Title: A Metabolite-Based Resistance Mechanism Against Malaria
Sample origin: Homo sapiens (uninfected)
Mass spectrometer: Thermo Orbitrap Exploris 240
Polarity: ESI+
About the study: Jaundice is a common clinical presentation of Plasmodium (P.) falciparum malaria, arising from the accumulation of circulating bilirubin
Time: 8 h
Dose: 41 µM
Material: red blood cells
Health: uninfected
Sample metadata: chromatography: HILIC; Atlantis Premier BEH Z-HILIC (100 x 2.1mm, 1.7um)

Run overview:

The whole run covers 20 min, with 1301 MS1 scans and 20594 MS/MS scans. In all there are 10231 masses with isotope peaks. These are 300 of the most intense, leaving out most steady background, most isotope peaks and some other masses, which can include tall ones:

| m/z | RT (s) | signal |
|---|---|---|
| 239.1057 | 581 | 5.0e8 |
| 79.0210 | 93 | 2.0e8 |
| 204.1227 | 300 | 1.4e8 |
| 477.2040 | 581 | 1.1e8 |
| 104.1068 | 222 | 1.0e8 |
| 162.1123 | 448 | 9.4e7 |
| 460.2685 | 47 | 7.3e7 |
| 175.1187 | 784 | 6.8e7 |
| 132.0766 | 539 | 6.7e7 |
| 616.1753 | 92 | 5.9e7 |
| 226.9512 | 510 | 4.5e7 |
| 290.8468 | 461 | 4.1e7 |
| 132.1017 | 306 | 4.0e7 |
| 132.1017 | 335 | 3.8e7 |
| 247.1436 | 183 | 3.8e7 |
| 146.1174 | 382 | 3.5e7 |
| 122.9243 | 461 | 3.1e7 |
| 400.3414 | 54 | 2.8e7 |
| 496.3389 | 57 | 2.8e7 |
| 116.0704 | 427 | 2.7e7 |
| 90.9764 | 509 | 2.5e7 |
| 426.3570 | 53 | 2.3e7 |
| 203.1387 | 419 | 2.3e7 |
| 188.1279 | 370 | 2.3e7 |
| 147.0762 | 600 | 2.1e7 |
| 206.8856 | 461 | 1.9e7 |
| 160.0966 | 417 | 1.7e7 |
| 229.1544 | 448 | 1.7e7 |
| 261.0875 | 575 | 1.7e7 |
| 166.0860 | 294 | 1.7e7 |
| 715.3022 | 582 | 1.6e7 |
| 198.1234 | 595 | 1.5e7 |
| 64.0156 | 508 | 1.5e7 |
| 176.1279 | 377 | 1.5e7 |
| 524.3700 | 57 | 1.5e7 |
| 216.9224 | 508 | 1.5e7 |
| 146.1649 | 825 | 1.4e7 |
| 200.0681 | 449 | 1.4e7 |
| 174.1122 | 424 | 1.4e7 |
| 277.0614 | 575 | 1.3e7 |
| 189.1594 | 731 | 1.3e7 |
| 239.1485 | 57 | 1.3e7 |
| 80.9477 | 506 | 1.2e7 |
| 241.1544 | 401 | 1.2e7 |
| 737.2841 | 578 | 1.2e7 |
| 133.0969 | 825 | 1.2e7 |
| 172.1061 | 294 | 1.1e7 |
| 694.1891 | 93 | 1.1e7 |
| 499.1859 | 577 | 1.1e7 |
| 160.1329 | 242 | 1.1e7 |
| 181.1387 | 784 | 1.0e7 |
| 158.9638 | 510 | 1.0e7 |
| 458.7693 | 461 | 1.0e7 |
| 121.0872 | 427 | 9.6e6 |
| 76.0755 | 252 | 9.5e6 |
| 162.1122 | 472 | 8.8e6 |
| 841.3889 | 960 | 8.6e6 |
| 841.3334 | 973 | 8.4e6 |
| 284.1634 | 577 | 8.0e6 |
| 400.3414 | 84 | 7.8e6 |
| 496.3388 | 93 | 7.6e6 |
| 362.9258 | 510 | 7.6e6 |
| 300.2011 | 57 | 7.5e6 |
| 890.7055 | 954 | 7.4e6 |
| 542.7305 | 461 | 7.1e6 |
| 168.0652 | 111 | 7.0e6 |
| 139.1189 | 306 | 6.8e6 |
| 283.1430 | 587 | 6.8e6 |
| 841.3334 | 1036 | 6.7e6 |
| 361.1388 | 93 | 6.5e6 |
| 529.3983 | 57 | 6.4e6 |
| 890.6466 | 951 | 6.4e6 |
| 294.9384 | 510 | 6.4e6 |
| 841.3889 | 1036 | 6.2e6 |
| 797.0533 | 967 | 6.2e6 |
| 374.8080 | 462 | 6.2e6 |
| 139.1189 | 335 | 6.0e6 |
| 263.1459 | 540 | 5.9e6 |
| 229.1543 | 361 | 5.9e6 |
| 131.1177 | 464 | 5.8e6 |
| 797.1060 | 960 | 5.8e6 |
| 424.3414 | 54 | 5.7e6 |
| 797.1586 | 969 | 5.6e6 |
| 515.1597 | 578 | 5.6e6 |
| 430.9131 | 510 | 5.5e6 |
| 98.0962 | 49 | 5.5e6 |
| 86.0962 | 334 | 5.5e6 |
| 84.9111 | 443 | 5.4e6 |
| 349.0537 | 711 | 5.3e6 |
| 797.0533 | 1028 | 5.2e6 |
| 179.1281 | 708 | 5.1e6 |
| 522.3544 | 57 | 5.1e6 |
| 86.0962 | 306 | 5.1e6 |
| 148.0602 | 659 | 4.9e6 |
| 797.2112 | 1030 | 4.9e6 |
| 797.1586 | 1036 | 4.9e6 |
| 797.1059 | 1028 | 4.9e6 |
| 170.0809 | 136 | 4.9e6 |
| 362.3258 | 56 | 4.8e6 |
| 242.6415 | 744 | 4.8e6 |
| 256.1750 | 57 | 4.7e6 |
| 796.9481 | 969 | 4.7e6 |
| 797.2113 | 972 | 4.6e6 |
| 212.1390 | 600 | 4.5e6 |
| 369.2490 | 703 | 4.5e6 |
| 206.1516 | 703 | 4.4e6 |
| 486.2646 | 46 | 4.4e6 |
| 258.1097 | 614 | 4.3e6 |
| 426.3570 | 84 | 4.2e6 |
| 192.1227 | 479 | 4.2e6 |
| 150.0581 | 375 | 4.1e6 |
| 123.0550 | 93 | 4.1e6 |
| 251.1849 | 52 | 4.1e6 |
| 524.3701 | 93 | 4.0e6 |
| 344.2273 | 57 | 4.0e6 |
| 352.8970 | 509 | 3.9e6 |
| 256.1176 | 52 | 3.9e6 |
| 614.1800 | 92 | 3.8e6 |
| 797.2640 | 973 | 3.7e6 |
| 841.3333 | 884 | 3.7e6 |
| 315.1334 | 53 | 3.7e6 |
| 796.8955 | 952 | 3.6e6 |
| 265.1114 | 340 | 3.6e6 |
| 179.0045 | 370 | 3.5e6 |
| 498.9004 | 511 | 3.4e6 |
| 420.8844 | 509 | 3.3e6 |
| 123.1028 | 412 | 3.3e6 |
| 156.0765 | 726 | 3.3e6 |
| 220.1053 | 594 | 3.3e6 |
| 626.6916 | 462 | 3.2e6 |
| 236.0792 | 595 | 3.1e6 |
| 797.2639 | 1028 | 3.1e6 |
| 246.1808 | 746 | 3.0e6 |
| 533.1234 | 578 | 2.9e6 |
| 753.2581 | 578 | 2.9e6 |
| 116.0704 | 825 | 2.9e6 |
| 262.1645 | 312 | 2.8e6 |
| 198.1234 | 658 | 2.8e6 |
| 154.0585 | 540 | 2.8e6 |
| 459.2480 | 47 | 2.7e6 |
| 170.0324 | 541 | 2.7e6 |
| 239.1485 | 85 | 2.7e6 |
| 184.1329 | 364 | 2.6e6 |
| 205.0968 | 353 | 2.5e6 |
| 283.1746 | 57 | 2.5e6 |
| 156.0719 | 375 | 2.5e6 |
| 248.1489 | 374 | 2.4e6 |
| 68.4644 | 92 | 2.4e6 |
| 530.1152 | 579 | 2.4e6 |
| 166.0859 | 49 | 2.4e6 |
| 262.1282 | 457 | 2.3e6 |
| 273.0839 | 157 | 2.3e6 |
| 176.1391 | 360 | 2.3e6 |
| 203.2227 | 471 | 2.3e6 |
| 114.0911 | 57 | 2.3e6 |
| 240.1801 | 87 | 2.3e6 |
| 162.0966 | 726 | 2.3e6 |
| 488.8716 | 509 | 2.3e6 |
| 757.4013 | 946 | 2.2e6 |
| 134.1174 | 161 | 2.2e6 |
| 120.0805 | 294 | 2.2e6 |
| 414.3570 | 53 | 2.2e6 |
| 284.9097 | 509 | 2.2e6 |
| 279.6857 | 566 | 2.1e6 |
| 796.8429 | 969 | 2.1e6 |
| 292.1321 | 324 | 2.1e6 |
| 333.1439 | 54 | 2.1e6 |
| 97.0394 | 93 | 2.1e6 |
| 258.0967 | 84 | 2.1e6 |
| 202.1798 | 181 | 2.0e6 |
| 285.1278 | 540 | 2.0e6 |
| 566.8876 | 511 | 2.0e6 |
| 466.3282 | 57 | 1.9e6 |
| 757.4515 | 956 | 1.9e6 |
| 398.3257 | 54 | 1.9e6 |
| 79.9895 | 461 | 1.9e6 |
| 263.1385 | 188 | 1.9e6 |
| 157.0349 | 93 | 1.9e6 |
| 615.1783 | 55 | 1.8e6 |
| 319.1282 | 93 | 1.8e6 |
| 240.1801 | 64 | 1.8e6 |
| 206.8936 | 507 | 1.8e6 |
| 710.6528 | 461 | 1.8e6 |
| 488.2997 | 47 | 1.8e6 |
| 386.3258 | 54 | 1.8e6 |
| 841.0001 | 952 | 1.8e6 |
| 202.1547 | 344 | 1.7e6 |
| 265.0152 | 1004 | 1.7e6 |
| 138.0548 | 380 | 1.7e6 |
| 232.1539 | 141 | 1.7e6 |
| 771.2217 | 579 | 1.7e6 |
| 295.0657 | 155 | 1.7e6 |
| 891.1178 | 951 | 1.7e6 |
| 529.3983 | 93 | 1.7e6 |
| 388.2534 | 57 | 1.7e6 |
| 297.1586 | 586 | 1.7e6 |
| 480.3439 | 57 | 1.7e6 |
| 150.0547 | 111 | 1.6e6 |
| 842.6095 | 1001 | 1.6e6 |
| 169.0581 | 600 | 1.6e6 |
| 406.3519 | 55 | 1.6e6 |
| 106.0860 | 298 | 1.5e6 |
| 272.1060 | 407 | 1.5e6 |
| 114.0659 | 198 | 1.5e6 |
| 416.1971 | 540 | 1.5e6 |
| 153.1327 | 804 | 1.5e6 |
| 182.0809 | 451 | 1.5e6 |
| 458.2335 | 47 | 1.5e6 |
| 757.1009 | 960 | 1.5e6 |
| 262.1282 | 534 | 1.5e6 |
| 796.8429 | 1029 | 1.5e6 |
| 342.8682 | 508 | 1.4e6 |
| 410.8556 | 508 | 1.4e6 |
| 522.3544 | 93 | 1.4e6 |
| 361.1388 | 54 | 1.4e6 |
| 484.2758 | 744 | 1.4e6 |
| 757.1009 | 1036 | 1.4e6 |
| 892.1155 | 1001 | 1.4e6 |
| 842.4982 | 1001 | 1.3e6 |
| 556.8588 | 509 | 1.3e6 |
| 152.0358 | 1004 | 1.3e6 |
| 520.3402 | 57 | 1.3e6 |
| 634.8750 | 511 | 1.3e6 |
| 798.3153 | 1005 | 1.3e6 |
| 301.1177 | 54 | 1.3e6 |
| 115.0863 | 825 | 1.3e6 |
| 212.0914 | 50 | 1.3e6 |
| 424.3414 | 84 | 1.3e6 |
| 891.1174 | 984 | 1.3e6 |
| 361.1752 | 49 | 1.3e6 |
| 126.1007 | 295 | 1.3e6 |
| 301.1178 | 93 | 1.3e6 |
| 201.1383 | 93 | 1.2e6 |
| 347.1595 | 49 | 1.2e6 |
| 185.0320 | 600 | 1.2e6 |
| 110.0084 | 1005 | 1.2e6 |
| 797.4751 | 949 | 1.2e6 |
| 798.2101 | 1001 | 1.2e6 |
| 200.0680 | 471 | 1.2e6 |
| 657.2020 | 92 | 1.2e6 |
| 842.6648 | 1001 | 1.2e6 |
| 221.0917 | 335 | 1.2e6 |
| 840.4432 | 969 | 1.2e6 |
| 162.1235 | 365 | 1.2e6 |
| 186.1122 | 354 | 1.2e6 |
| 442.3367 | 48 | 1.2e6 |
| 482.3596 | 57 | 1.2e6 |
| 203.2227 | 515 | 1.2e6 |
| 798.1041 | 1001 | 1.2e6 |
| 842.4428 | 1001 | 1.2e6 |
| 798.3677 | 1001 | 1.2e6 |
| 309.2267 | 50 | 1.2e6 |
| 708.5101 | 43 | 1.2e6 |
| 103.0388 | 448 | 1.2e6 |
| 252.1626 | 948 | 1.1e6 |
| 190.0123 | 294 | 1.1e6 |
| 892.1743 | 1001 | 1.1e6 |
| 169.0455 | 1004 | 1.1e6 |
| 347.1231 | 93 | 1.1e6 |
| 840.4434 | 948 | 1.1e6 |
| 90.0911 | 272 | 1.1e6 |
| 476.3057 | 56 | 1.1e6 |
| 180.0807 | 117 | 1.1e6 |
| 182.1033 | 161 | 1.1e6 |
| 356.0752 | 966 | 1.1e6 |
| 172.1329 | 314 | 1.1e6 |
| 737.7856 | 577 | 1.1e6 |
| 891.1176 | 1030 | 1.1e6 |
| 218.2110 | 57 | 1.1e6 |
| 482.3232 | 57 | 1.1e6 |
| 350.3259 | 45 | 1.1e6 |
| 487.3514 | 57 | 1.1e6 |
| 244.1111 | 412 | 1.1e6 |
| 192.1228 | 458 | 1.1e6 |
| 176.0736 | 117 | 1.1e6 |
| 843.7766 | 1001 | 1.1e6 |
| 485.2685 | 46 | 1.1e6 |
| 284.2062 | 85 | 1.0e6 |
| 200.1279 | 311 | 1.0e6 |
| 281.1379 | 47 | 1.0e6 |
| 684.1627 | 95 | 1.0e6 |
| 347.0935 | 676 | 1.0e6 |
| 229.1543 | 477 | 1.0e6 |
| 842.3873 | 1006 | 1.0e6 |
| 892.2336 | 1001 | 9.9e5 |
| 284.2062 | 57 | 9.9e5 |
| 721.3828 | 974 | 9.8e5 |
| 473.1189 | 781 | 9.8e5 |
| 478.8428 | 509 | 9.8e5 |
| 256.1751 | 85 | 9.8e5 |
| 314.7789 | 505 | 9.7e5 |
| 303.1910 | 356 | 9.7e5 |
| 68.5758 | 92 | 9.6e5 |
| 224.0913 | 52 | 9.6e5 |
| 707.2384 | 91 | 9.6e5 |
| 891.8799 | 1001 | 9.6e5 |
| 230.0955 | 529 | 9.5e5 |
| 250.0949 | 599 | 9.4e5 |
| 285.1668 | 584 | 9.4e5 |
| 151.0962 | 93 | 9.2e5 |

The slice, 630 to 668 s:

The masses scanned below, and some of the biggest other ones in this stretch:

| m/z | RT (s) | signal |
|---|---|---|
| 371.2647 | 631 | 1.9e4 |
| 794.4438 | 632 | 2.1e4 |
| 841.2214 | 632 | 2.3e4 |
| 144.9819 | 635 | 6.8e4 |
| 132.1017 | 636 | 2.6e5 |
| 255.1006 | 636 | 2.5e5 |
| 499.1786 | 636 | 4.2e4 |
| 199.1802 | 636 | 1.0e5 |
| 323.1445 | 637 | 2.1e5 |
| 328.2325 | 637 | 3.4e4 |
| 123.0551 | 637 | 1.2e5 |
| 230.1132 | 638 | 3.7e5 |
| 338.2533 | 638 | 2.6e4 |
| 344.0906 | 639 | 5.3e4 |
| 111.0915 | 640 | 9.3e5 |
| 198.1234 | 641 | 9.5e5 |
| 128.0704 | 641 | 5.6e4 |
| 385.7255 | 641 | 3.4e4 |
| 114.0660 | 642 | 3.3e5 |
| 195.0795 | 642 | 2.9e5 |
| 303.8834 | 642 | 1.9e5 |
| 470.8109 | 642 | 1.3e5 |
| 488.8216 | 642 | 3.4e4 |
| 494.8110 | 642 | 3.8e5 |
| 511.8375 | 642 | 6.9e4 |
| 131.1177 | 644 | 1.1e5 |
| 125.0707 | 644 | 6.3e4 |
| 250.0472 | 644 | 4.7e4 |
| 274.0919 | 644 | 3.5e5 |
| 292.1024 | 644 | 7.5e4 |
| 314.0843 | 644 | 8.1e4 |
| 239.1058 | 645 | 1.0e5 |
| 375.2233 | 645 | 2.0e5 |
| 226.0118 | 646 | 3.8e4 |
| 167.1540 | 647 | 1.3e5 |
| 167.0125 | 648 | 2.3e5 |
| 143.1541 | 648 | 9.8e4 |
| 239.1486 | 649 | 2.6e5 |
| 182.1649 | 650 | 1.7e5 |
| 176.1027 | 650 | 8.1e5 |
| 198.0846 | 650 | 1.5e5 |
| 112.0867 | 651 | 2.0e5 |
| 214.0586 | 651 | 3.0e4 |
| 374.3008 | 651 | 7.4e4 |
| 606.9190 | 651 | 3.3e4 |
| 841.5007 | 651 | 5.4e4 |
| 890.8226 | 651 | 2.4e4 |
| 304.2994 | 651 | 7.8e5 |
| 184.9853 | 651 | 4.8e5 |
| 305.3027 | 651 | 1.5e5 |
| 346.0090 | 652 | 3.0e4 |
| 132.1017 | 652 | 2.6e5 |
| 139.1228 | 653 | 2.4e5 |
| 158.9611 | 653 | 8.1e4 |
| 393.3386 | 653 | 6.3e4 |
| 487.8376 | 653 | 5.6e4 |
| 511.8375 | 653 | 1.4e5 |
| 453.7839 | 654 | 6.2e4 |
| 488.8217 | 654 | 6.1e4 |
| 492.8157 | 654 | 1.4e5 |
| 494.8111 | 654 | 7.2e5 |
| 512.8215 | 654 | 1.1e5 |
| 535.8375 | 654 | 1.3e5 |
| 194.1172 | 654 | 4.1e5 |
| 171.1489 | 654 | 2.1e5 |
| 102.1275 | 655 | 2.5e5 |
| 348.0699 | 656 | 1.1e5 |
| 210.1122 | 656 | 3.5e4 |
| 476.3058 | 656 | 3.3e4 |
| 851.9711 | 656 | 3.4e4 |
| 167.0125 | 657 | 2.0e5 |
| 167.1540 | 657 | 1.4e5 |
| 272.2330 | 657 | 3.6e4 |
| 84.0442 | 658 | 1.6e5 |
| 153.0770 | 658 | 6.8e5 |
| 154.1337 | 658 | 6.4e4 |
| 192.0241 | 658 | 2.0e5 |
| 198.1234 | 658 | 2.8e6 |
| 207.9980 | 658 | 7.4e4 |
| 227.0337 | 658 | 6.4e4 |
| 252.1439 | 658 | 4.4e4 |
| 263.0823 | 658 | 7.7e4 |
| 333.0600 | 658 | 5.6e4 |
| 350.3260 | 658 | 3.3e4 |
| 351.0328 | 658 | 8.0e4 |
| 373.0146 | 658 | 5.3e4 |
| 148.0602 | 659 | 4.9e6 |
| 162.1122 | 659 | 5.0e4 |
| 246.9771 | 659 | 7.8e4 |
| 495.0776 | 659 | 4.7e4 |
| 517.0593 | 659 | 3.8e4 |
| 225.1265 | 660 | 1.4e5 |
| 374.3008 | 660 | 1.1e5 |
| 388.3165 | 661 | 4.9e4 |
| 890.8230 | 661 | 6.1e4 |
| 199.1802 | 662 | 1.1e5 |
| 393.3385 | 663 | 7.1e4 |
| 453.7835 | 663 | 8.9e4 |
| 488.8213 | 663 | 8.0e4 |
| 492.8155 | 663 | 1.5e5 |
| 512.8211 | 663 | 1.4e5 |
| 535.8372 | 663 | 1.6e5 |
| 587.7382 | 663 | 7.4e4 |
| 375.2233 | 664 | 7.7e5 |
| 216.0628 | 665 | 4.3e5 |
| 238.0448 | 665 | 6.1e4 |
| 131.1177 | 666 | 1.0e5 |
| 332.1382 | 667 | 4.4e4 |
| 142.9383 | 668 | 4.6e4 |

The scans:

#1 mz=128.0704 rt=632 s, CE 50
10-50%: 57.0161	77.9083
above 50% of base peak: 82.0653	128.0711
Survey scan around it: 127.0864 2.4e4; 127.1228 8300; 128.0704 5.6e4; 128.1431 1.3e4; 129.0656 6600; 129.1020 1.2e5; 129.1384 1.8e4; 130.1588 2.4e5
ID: Neutral losses: CH2O2 to 82.0653. Ion C6H10NO2+, likely [M+H]+ of C6H9NO2; structure open.
Structure candidates for C6H9NO2 [M+H]+, most likely first:
2,3,4,5-tetrahydropyridine-2-carboxylic acid, O=C(O)C1CCCC=N1 7%
4-Methylene-proline, C=C1CNC(C(=O)O)C1 4%
other 89%

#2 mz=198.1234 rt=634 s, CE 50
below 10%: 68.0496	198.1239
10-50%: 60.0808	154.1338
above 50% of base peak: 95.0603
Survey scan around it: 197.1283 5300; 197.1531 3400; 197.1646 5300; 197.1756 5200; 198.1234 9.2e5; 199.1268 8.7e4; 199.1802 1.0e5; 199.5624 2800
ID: Neutral losses: CO2 to 154.1338. Assigned product ions: 154.1338 C8H16N3+, 95.0603 C5H7N2+, 68.0496 C4H6N+, 60.0808 C3H10N+. Likely Hercynine, C[N+](C)(C)C(Cc1cnc[nH]1)C(=O)[O-] (C9H15N3O2, [M+H]+).
Structure candidates for C9H15N3O2 [M+H]+, most likely first:
Hercynine, C[N+](C)(C)C(Cc1cnc[nH]1)C(=O)[O-] 71%
other 29%

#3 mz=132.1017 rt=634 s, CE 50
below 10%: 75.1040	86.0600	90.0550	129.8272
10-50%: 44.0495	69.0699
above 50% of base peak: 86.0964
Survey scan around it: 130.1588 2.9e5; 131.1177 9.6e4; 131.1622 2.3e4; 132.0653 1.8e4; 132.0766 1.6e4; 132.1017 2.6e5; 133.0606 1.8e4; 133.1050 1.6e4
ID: Neutral losses: CH2O2 to 86.0964. Fragment formulas: 86.0964 C5H12N+, 69.0699 C5H9+. Likely Leucine, CC(C)CC(N)C(=O)O or a close isomer (C6H13NO2, [M+H]+). Class: Carboxylic acids and derivatives.

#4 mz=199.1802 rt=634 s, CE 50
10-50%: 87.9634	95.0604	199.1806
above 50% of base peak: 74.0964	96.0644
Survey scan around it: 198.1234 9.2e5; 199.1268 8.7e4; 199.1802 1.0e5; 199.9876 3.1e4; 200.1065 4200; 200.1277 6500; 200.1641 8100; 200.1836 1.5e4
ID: Assigned ions: 95.0604 C5H7N2+, 74.0964 C4H12N+. Ion C11H23N2O+, likely [M+H]+ of C11H22N2O; structure open.

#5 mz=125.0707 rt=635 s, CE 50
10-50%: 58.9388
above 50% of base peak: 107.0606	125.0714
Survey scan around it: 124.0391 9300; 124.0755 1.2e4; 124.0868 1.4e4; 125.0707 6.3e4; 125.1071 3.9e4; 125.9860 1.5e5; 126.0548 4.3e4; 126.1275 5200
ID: Neutral losses: H2O to 107.0606. Ion C6H9N2O+, likely [M+H]+ of C6H8N2O; structure open. A better scan would help confirm this.
Structure candidates for C6H8N2O [M+H]+, most likely first:
2,4-diaminophenol, Nc1ccc(O)c(N)c1 26%
4-aminopyridine-3-methanol, Nc1ccncc1CO 3%
other 71%

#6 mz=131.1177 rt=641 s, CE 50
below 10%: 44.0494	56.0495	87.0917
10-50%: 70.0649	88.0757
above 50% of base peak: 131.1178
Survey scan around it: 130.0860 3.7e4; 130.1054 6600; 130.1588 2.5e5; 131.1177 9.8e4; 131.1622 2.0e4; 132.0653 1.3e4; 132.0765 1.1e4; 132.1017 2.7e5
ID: Fragments: 88.0757 C4H10NO+, 70.0649 C4H8N+, 56.0495 C3H6N+, 44.0494 C2H6N+. The ion is C6H15N2O+.

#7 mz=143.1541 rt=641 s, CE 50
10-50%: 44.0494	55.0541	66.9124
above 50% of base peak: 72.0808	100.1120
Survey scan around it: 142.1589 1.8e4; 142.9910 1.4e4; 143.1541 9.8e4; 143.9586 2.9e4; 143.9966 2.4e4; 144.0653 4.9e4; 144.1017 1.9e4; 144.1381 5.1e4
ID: Fragments: 100.1120 C6H14N+, 72.0808 C4H10N+, 55.0541 C4H7+, 44.0494 C2H6N+. The ion is C8H19N2+.

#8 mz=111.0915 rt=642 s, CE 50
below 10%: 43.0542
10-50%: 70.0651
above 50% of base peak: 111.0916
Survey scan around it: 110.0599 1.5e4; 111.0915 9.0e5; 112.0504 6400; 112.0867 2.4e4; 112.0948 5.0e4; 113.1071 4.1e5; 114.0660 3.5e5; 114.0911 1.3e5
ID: Assigned ions: 70.0651 C4H8N+, 43.0542 C3H7+. The ion is C6H11N2+.

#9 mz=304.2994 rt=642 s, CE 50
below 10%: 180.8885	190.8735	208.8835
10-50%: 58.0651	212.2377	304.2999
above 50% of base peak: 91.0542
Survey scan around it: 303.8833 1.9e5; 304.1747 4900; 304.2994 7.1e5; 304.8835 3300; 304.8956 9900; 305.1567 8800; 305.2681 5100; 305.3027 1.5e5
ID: Peaks explained: 212.2377 C14H30N+, 91.0542 C7H7+, 58.0651 C3H8N+. Benzododecinium, CCCCCCCCCCCC[N+](C)(C)Cc1ccccc1 or a close isomer (C21H38N, [M]+). Class: Benzene and substituted derivatives.

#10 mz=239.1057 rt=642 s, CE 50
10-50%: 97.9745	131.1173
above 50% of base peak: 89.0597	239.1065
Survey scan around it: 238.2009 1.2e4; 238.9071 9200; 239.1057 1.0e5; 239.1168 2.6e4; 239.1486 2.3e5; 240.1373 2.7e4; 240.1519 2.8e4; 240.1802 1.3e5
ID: Fragment formulas: 131.1173 C6H15N2O+, 89.0597 C4H9O2+. Ion formula probably C8H19N2O4S+. The spectrum may be mixed.
Structure candidates for C8H18N2O4S [M+H]+, most likely first:
4-(2-Hydroxyethyl)-1-piperazineethanesulfonic acid, O=S(=O)(O)CCN1CCN(CCO)CC1 34%
other 66%

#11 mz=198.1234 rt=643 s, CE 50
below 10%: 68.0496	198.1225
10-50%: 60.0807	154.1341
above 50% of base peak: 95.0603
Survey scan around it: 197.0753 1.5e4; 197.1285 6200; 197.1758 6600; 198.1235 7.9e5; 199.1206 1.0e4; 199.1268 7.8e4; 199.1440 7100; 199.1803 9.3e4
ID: Neutral losses: CO2 to 154.1341. Assigned product ions: 154.1341 C8H16N3+, 95.0603 C5H7N2+, 68.0496 C4H6N+, 60.0807 C3H10N+. Likely Hercynine, C[N+](C)(C)C(Cc1cnc[nH]1)C(=O)[O-] (C9H15N3O2, [M+H]+). Class: Carboxylic acids and derivatives.
Structure candidates for C9H15N3O2 [M+H]+, most likely first:
Hercynine, C[N+](C)(C)C(Cc1cnc[nH]1)C(=O)[O-] 71%
other 29%

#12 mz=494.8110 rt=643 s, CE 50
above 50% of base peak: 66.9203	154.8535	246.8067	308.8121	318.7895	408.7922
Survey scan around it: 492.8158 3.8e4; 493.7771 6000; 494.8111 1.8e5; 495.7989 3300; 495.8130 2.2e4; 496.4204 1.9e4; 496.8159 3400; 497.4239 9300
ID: Reads as inorganic or metal-containing ion.

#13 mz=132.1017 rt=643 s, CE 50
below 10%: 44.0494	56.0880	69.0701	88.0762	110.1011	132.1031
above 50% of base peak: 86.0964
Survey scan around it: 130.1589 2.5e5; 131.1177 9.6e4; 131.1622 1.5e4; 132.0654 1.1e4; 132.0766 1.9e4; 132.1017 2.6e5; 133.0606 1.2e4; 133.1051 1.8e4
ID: Neutral losses: CH2O2 to 86.0964. Fragments: 88.0762 C4H10NO+, 86.0964 C5H12N+, 44.0494 C2H6N+. Likely Leucine, CC(C)CC(N)C(=O)O or a close isomer (C6H13NO2, [M+H]+). Class: Carboxylic acids and derivatives.

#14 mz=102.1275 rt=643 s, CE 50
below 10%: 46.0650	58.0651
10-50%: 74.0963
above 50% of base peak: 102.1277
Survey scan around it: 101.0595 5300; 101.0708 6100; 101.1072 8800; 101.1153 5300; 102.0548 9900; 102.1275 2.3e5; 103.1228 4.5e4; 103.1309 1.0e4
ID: Neutral losses: C2H4 to 74.0963, C4H8 to 46.0650. Assigned product ions: 74.0963 C4H12N+, 58.0651 C3H8N+, 46.0650 C2H8N+. Likely Triethylamine, CCN(CC)CC (C6H15N, [M+H]+). Class: Organonitrogen compounds.
Structure candidates for C6H15N [M+H]+, most likely first:
Triethylamine, CCN(CC)CC 71%
other 29%

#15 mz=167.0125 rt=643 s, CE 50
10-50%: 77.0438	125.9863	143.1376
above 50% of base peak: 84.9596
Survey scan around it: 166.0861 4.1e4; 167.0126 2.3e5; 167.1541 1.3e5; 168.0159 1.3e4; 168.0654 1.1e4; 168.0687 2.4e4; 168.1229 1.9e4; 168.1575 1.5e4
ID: Reads as inorganic or metal-containing ion.

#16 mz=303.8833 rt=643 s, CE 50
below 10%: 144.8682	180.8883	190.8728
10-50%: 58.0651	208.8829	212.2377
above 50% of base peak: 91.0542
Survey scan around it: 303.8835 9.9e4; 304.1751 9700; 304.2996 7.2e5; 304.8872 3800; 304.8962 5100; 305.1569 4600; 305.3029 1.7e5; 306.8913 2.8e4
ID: Low-mass fragments fit 91.0542 C7H7+, 58.0651 C3H8N+. Often a marker: 91.0542 (benzyl or tropylium); isomers are possible. The spectrum may be mixed.

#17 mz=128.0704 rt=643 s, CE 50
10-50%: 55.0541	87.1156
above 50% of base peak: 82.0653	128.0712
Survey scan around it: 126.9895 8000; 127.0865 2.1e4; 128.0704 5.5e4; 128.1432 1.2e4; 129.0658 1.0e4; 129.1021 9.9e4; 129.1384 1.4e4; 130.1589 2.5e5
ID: Neutral losses: CH2O2 to 82.0653. Fragments: 82.0653 C5H8N+, 55.0541 C4H7+. Ion C6H10NO2+, likely [M+H]+ of C6H9NO2; structure open.
Structure candidates for C6H9NO2 [M+H]+, most likely first:
4-Methylene-proline, C=C1CNC(C(=O)O)C1 23%
2,3,4,5-tetrahydropyridine-2-carboxylic acid, O=C(O)C1CCCC=N1 10%
4-methyl-2-pyrroline-5-carboxylic acid, CC1C=CNC1C(=O)O 3%
other 64%

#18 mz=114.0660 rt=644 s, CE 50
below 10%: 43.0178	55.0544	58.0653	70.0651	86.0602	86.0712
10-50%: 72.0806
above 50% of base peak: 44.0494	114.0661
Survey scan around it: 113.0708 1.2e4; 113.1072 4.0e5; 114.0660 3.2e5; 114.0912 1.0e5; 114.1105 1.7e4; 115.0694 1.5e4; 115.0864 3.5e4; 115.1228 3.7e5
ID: Fragments: 86.0712 C3H8N3+, 58.0653 C3H8N+, 44.0494 C2H6N+, 43.0178 C2H3O+. Likely Creatinine, CN1CC(=O)NC1=N (C4H7N3O, [M+H]+). Class: Carboxylic acids and derivatives.
Structure candidates for C4H7N3O [M+H]+, most likely first:
Creatinine, CN1CC(=O)NC1=N 87%
other 13%

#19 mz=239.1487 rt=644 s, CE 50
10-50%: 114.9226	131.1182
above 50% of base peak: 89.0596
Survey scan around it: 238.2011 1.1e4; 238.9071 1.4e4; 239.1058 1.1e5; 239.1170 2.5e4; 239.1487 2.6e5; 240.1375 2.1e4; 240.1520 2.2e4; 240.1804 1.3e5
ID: Tentatively pentaethylene glycol, OCCOCCOCCOCCOCCO (C10H22O6, [M+H]+).
Structure candidates for C10H22O6 [M+H]+, most likely first:
pentaethylene glycol, OCCOCCOCCOCCOCCO 52%
other 48%

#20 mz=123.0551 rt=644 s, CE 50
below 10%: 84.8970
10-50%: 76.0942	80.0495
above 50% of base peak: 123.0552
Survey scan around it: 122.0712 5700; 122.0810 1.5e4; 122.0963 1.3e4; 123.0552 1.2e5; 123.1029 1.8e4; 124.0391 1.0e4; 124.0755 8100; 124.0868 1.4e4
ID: Neutral losses: HNCO to 80.0495. Ion C6H7N2O+, likely [M+H]+ of C6H6N2O; structure open.
Structure candidates for C6H6N2O [M+H]+, most likely first:
Nicotinamide, NC(=O)c1cccnc1 43%
Isonicotinamide, NC(=O)c1ccncc1 9%
4H-pyrrolo[1,2-e][1,2,5]oxadiazine, C1=NOc2cccn2C1 8%
other 40%

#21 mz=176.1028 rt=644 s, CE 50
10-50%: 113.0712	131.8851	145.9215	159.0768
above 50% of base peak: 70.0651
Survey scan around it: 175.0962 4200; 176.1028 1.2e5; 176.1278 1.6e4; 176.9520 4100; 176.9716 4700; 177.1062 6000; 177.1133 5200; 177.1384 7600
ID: Neutral losses: NH3 to 159.0768. Assigned product ions: 159.0768 C6H11N2O3+, 70.0651 C4H8N+. Ion C6H14N3O3+, likely [M+H]+ of C6H13N3O3; structure open.
Structure candidates for C6H13N3O3 [M+H]+, most likely first:
Citrulline, NC(=O)NCCCC(N)C(=O)O 43%
other 57%

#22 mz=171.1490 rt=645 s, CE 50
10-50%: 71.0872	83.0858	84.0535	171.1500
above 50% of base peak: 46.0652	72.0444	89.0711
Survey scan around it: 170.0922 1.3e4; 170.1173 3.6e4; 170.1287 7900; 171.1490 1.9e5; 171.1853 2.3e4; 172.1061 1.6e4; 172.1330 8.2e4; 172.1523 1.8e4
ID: Likely 3-Cyclohexyl-1,1-dimethylurea, CN(C)C(=O)NC1CCCCC1 (C9H18N2O, [M+H]+). Class: Organic carbonic acids and derivatives.
Structure candidates for C9H18N2O [M+H]+, most likely first:
3-Cyclohexyl-1,1-dimethylurea, CN(C)C(=O)NC1CCCCC1 90%
other 10%

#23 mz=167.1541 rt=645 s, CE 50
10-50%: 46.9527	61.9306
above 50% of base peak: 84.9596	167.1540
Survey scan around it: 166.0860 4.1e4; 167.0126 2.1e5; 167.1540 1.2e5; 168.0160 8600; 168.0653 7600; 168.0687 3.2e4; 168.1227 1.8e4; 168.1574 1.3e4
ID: Ion formula probably C10H19N2+. Much of the strong signal is not assigned to this ion. The spectrum may be mixed.

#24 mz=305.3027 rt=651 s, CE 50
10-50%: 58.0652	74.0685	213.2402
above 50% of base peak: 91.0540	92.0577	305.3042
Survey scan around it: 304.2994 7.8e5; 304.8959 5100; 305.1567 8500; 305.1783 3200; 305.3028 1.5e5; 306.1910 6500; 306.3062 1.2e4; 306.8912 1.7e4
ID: Benzododecinium, CCCCCCCCCCCC[N+](C)(C)Cc1ccccc1 or a close isomer (C21H38N, [M]+). The selected precursor is its M+1 isotope peak.

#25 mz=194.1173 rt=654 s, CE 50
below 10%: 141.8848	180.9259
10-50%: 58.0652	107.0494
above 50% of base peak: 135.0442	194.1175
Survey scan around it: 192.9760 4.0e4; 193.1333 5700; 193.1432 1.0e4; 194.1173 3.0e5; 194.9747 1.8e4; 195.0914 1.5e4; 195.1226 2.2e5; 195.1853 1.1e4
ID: Neutral losses: C3H9N to 135.0442. Low-mass fragments fit 107.0494 C7H7O+, 58.0652 C3H8N+.

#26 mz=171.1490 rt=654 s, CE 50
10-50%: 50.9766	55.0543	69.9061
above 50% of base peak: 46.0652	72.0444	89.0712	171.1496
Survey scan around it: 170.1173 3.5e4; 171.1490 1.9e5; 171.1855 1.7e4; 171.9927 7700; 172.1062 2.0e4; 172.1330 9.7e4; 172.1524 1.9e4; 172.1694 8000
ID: Assigned product ions: 89.0712 C3H9N2O+, 72.0444 C3H6NO+, 55.0543 C4H7+, 46.0652 C2H8N+. Likely 3-Cyclohexyl-1,1-dimethylurea, CN(C)C(=O)NC1CCCCC1 (C9H18N2O, [M+H]+). Class: Organic carbonic acids and derivatives.
Structure candidates for C9H18N2O [M+H]+, most likely first:
3-Cyclohexyl-1,1-dimethylurea, CN(C)C(=O)NC1CCCCC1 90%
other 10%

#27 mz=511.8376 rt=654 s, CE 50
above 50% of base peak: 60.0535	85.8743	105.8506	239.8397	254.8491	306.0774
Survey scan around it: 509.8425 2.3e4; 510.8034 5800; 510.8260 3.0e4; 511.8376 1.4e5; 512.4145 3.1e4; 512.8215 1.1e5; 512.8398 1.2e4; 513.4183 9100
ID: Reads as inorganic or metal-containing ion.

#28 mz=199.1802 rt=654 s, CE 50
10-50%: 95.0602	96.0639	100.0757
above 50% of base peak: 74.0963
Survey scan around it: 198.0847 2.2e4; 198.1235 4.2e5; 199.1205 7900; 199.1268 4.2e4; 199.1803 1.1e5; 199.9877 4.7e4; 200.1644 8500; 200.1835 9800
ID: Fragments: 100.0757 C5H10NO+, 95.0602 C5H7N2+, 74.0963 C4H12N+. Ion C11H23N2O+, likely [M+H]+ of C11H22N2O; structure open.

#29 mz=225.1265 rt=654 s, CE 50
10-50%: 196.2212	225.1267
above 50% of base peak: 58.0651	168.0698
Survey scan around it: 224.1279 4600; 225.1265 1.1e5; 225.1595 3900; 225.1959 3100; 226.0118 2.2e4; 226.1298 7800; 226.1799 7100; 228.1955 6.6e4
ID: The ion is C8H21N2O3S+. A better scan would help confirm this.

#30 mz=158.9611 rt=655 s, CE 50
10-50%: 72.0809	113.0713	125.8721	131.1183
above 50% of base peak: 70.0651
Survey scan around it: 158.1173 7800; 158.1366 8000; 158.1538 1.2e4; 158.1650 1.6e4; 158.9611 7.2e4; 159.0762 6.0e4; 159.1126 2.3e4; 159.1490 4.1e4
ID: Not annotated. The spectrum may be mixed.

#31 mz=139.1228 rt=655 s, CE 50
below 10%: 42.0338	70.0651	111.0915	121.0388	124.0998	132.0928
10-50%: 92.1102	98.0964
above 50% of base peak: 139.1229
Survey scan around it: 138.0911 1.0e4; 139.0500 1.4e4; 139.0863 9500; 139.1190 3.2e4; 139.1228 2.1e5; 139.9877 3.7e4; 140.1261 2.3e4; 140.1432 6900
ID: Neutral losses: C2H4 to 111.0915. Assigned product ions: 111.0915 C6H11N2+, 98.0964 C6H12N+, 42.0338 C2H4N+. The ion is C8H15N2+.

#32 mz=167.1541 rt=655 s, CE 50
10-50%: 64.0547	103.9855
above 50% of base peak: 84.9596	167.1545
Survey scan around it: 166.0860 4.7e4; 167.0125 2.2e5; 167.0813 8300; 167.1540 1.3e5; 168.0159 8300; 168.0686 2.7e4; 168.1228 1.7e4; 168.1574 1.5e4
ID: Ion formula probably C10H19N2+. Much of the strong signal is not assigned to this ion. The spectrum may be mixed.

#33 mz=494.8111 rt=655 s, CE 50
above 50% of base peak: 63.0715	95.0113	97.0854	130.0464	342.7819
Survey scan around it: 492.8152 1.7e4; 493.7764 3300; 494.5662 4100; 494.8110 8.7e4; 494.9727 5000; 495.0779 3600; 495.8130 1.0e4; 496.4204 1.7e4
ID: Reads as inorganic or metal-containing ion. A better scan would help confirm this.

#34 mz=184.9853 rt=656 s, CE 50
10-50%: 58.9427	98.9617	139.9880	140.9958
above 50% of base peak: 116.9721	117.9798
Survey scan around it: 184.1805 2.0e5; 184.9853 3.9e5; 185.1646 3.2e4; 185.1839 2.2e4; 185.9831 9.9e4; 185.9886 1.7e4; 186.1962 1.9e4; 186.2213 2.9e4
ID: Reads as inorganic or metal-containing ion.

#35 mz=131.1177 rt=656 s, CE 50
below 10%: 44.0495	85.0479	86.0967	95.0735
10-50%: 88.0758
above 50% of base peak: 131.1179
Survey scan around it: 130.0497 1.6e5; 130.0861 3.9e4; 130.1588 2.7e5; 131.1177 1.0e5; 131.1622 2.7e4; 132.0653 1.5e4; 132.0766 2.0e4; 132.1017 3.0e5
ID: Neutral losses: CH3NO to 86.0967. Fragment formulas: 88.0758 C4H10NO+, 86.0967 C5H12N+, 44.0495 C2H6N+. Ion C6H15N2O+, likely [M+H]+ of C6H14N2O; structure open.
Structure candidates for C6H14N2O [M+H]+, most likely first:
isoleucinamide, CCC(C)C(N)C(N)=O 10%
CC(C)CC(N)C(N)=O 4%
other 86%

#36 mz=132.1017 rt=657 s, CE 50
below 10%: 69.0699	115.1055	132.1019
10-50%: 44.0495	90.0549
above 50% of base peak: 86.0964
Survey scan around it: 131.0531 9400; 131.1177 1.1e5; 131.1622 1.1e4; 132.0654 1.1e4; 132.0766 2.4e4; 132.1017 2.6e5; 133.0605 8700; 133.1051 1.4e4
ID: Neutral losses: C3H6 to 90.0549, CH2O2 to 86.0964. Assigned ions: 86.0964 C5H12N+, 44.0495 C2H6N+. [M+H]+ of C6H13NO2; a weak lead is Leucine, CC(C)CC(N)C(=O)O or something close to it. Class: Carboxylic acids and derivatives.
Structure candidates for C6H13NO2 [M+H]+, most likely first:
Leucine, CC(C)CC(N)C(=O)O 27%
Isoleucine, CCC(C)C(N)C(=O)O 10%
other 63%

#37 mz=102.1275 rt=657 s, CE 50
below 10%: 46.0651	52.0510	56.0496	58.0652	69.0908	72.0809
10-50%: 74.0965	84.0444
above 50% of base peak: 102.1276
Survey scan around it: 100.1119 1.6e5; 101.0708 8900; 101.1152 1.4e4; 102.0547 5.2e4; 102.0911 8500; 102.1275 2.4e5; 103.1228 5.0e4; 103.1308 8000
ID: Neutral losses: C2H4 to 74.0965, C4H8 to 46.0651. Assigned product ions: 74.0965 C4H12N+, 46.0651 C2H8N+. The ion is C6H16N+.

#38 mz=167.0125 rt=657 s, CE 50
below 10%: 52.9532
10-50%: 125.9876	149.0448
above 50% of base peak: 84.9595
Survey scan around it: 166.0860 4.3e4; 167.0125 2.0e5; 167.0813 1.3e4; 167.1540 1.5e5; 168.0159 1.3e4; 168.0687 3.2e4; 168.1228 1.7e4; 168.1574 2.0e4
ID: Reads as inorganic or metal-containing ion.

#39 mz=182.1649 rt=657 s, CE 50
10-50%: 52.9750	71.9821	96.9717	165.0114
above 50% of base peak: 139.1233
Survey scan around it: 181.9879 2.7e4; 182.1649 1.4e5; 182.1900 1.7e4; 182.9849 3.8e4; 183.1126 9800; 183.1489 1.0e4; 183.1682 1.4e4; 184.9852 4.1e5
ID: Ion formula probably C10H20N3+.
Structure candidates for C10H19N3 [M+H]+, most likely first:
CCCCCc1nccn1CCN (in silico) 10%
other 90%

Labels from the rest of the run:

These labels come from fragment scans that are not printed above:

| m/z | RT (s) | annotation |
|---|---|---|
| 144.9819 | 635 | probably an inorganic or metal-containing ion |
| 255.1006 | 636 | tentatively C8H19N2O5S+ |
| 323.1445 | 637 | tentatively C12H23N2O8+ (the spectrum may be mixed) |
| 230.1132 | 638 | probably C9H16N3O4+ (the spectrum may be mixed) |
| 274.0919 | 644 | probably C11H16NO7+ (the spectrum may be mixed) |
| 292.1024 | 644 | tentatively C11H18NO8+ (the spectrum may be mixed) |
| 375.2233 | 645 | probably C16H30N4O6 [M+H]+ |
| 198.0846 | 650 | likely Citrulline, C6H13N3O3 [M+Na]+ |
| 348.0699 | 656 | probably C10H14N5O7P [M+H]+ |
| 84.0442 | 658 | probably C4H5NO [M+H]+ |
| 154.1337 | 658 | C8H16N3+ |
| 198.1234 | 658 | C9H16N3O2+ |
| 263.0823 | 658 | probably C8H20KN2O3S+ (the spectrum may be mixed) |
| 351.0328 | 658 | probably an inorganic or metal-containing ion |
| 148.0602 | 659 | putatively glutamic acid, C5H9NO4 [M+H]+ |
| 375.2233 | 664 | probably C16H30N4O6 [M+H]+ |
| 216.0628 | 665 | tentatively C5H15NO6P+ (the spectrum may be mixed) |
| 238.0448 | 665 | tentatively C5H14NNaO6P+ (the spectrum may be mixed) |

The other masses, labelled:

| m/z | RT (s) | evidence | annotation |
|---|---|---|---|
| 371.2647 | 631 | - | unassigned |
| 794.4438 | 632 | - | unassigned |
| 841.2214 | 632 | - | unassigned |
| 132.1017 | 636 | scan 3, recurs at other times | likely Leucine or an isomer, C6H13NO2 [M+H]+ (perhaps background, or a peak's tail) |
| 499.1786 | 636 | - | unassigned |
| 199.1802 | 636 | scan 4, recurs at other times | probably C11H22N2O [M+H]+ (perhaps background, or a peak's tail) |
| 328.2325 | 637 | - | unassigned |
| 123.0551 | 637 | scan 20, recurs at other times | probably C6H6N2O [M+H]+ (perhaps background, or a peak's tail) |
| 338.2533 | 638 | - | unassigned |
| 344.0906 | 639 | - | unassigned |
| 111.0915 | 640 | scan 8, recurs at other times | C6H11N2+ (perhaps background, or a peak's tail) |
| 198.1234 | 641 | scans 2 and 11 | likely Hercynine, C9H15N3O2 [M+H]+ |
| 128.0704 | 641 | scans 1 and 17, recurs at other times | probably C6H9NO2 [M+H]+ (perhaps background, or a peak's tail) |
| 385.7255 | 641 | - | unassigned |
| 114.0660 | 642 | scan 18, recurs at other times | likely Creatinine, C4H7N3O [M+H]+ (perhaps background, or a peak's tail) |
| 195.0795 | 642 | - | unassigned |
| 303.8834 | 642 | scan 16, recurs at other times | unassigned (perhaps background, or a peak's tail) |
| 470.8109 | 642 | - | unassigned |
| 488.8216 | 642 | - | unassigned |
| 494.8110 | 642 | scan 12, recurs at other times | probably an inorganic or metal-containing ion (perhaps background, or a peak's tail) |
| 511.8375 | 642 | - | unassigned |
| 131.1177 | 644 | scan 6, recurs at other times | C6H15N2O+ (perhaps background, or a peak's tail) |
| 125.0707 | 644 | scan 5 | probably C6H8N2O [M+H]+ |
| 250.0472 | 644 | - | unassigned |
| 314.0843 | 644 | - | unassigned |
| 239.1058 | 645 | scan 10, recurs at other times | tentatively C8H19N2O4S+ (the spectrum may be mixed) (perhaps background, or a peak's tail) |
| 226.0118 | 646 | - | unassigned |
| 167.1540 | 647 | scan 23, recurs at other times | tentatively C10H19N2+ (the spectrum may be mixed) (perhaps background, or a peak's tail) |
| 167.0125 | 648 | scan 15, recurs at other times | probably an inorganic or metal-containing ion (perhaps background, or a peak's tail) |
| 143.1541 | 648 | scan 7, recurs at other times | C8H19N2+ (perhaps background, or a peak's tail) |
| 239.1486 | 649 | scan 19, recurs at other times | tentatively pentaethylene glycol, C10H22O6 [M+H]+, usually a lab contaminant (perhaps background, or a peak's tail) |
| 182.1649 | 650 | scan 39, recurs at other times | tentatively C10H20N3+ (perhaps background, or a peak's tail) |
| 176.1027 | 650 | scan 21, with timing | probably [M+H]+ of the molecule that gives 198.0846 (likely Citrulline) |
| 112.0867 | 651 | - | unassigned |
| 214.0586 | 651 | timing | probably [M+K]+ of the molecule that gives 198.0846 (likely Citrulline) |
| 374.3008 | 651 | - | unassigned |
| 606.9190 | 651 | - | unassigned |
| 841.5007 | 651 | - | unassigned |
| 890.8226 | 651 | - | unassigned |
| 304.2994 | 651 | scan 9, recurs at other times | Benzododecinium or an isomer, C21H38N [M]+, usually a lab contaminant (perhaps background, or a peak's tail) |
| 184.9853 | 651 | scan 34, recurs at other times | probably an inorganic or metal-containing ion (perhaps background, or a peak's tail) |
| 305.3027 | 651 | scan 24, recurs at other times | perhaps an isotope peak of C21H38N+ (perhaps background, or a peak's tail) |
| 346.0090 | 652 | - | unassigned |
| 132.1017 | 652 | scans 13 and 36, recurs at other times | likely Leucine or an isomer, C6H13NO2 [M+H]+ (perhaps background, or a peak's tail) |
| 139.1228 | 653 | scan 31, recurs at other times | C8H15N2+ (perhaps background, or a peak's tail) |
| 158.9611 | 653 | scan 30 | unassigned |
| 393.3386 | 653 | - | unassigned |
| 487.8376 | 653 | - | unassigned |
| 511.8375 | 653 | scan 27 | probably an inorganic or metal-containing ion |
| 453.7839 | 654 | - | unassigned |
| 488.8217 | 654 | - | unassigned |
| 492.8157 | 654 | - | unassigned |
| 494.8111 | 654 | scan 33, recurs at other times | probably an inorganic or metal-containing ion (perhaps background, or a peak's tail) |
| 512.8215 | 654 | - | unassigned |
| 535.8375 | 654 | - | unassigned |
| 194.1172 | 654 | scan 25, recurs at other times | unassigned (perhaps background, or a peak's tail) |
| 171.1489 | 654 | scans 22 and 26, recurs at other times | likely 3-Cyclohexyl-1,1-dimethylurea, C9H18N2O [M+H]+ (perhaps background, or a peak's tail) |
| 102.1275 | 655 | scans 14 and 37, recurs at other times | likely Triethylamine, C6H15N [M+H]+, usually a lab contaminant (perhaps background, or a peak's tail) |
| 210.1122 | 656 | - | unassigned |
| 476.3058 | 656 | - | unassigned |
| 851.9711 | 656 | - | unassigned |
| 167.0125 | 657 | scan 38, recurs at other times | probably an inorganic or metal-containing ion (perhaps background, or a peak's tail) |
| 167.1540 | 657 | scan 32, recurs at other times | tentatively C10H19N2+ (the spectrum may be mixed) (perhaps background, or a peak's tail) |
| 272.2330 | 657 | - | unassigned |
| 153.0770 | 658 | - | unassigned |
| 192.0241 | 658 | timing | probably [M+2Na-H]+ of the molecule that gives 148.0602 (putatively glutamic acid) |
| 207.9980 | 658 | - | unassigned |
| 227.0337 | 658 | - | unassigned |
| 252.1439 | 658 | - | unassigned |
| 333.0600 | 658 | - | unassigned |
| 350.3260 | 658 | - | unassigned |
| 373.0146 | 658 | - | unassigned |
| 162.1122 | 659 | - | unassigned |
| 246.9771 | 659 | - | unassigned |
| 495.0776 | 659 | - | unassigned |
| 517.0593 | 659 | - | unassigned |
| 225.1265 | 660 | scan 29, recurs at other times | probably C8H21N2O3S+ (perhaps background, or a peak's tail) |
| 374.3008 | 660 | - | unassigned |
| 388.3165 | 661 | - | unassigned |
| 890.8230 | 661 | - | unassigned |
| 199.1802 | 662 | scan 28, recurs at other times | probably C11H22N2O [M+H]+ (perhaps background, or a peak's tail) |
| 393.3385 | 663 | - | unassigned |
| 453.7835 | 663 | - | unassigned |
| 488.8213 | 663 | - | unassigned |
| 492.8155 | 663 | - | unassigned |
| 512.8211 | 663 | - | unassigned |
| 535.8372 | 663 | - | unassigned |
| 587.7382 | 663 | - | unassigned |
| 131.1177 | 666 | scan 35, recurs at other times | probably C6H14N2O [M+H]+ (perhaps background, or a peak's tail) |
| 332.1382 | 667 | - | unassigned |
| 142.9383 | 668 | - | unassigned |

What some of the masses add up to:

- At 650 s, 3 masses probably come from one molecule, likely Citrulline (C6H13N3O3): 198.0846 [M+Na]+, 176.1027 [M+H]+ and 214.0586 [M+K]+.
- At 659 s, 2 masses probably come from one molecule, putatively glutamic acid (C5H9NO4): 148.0602 [M+H]+ and 192.0241 [M+2Na-H]+.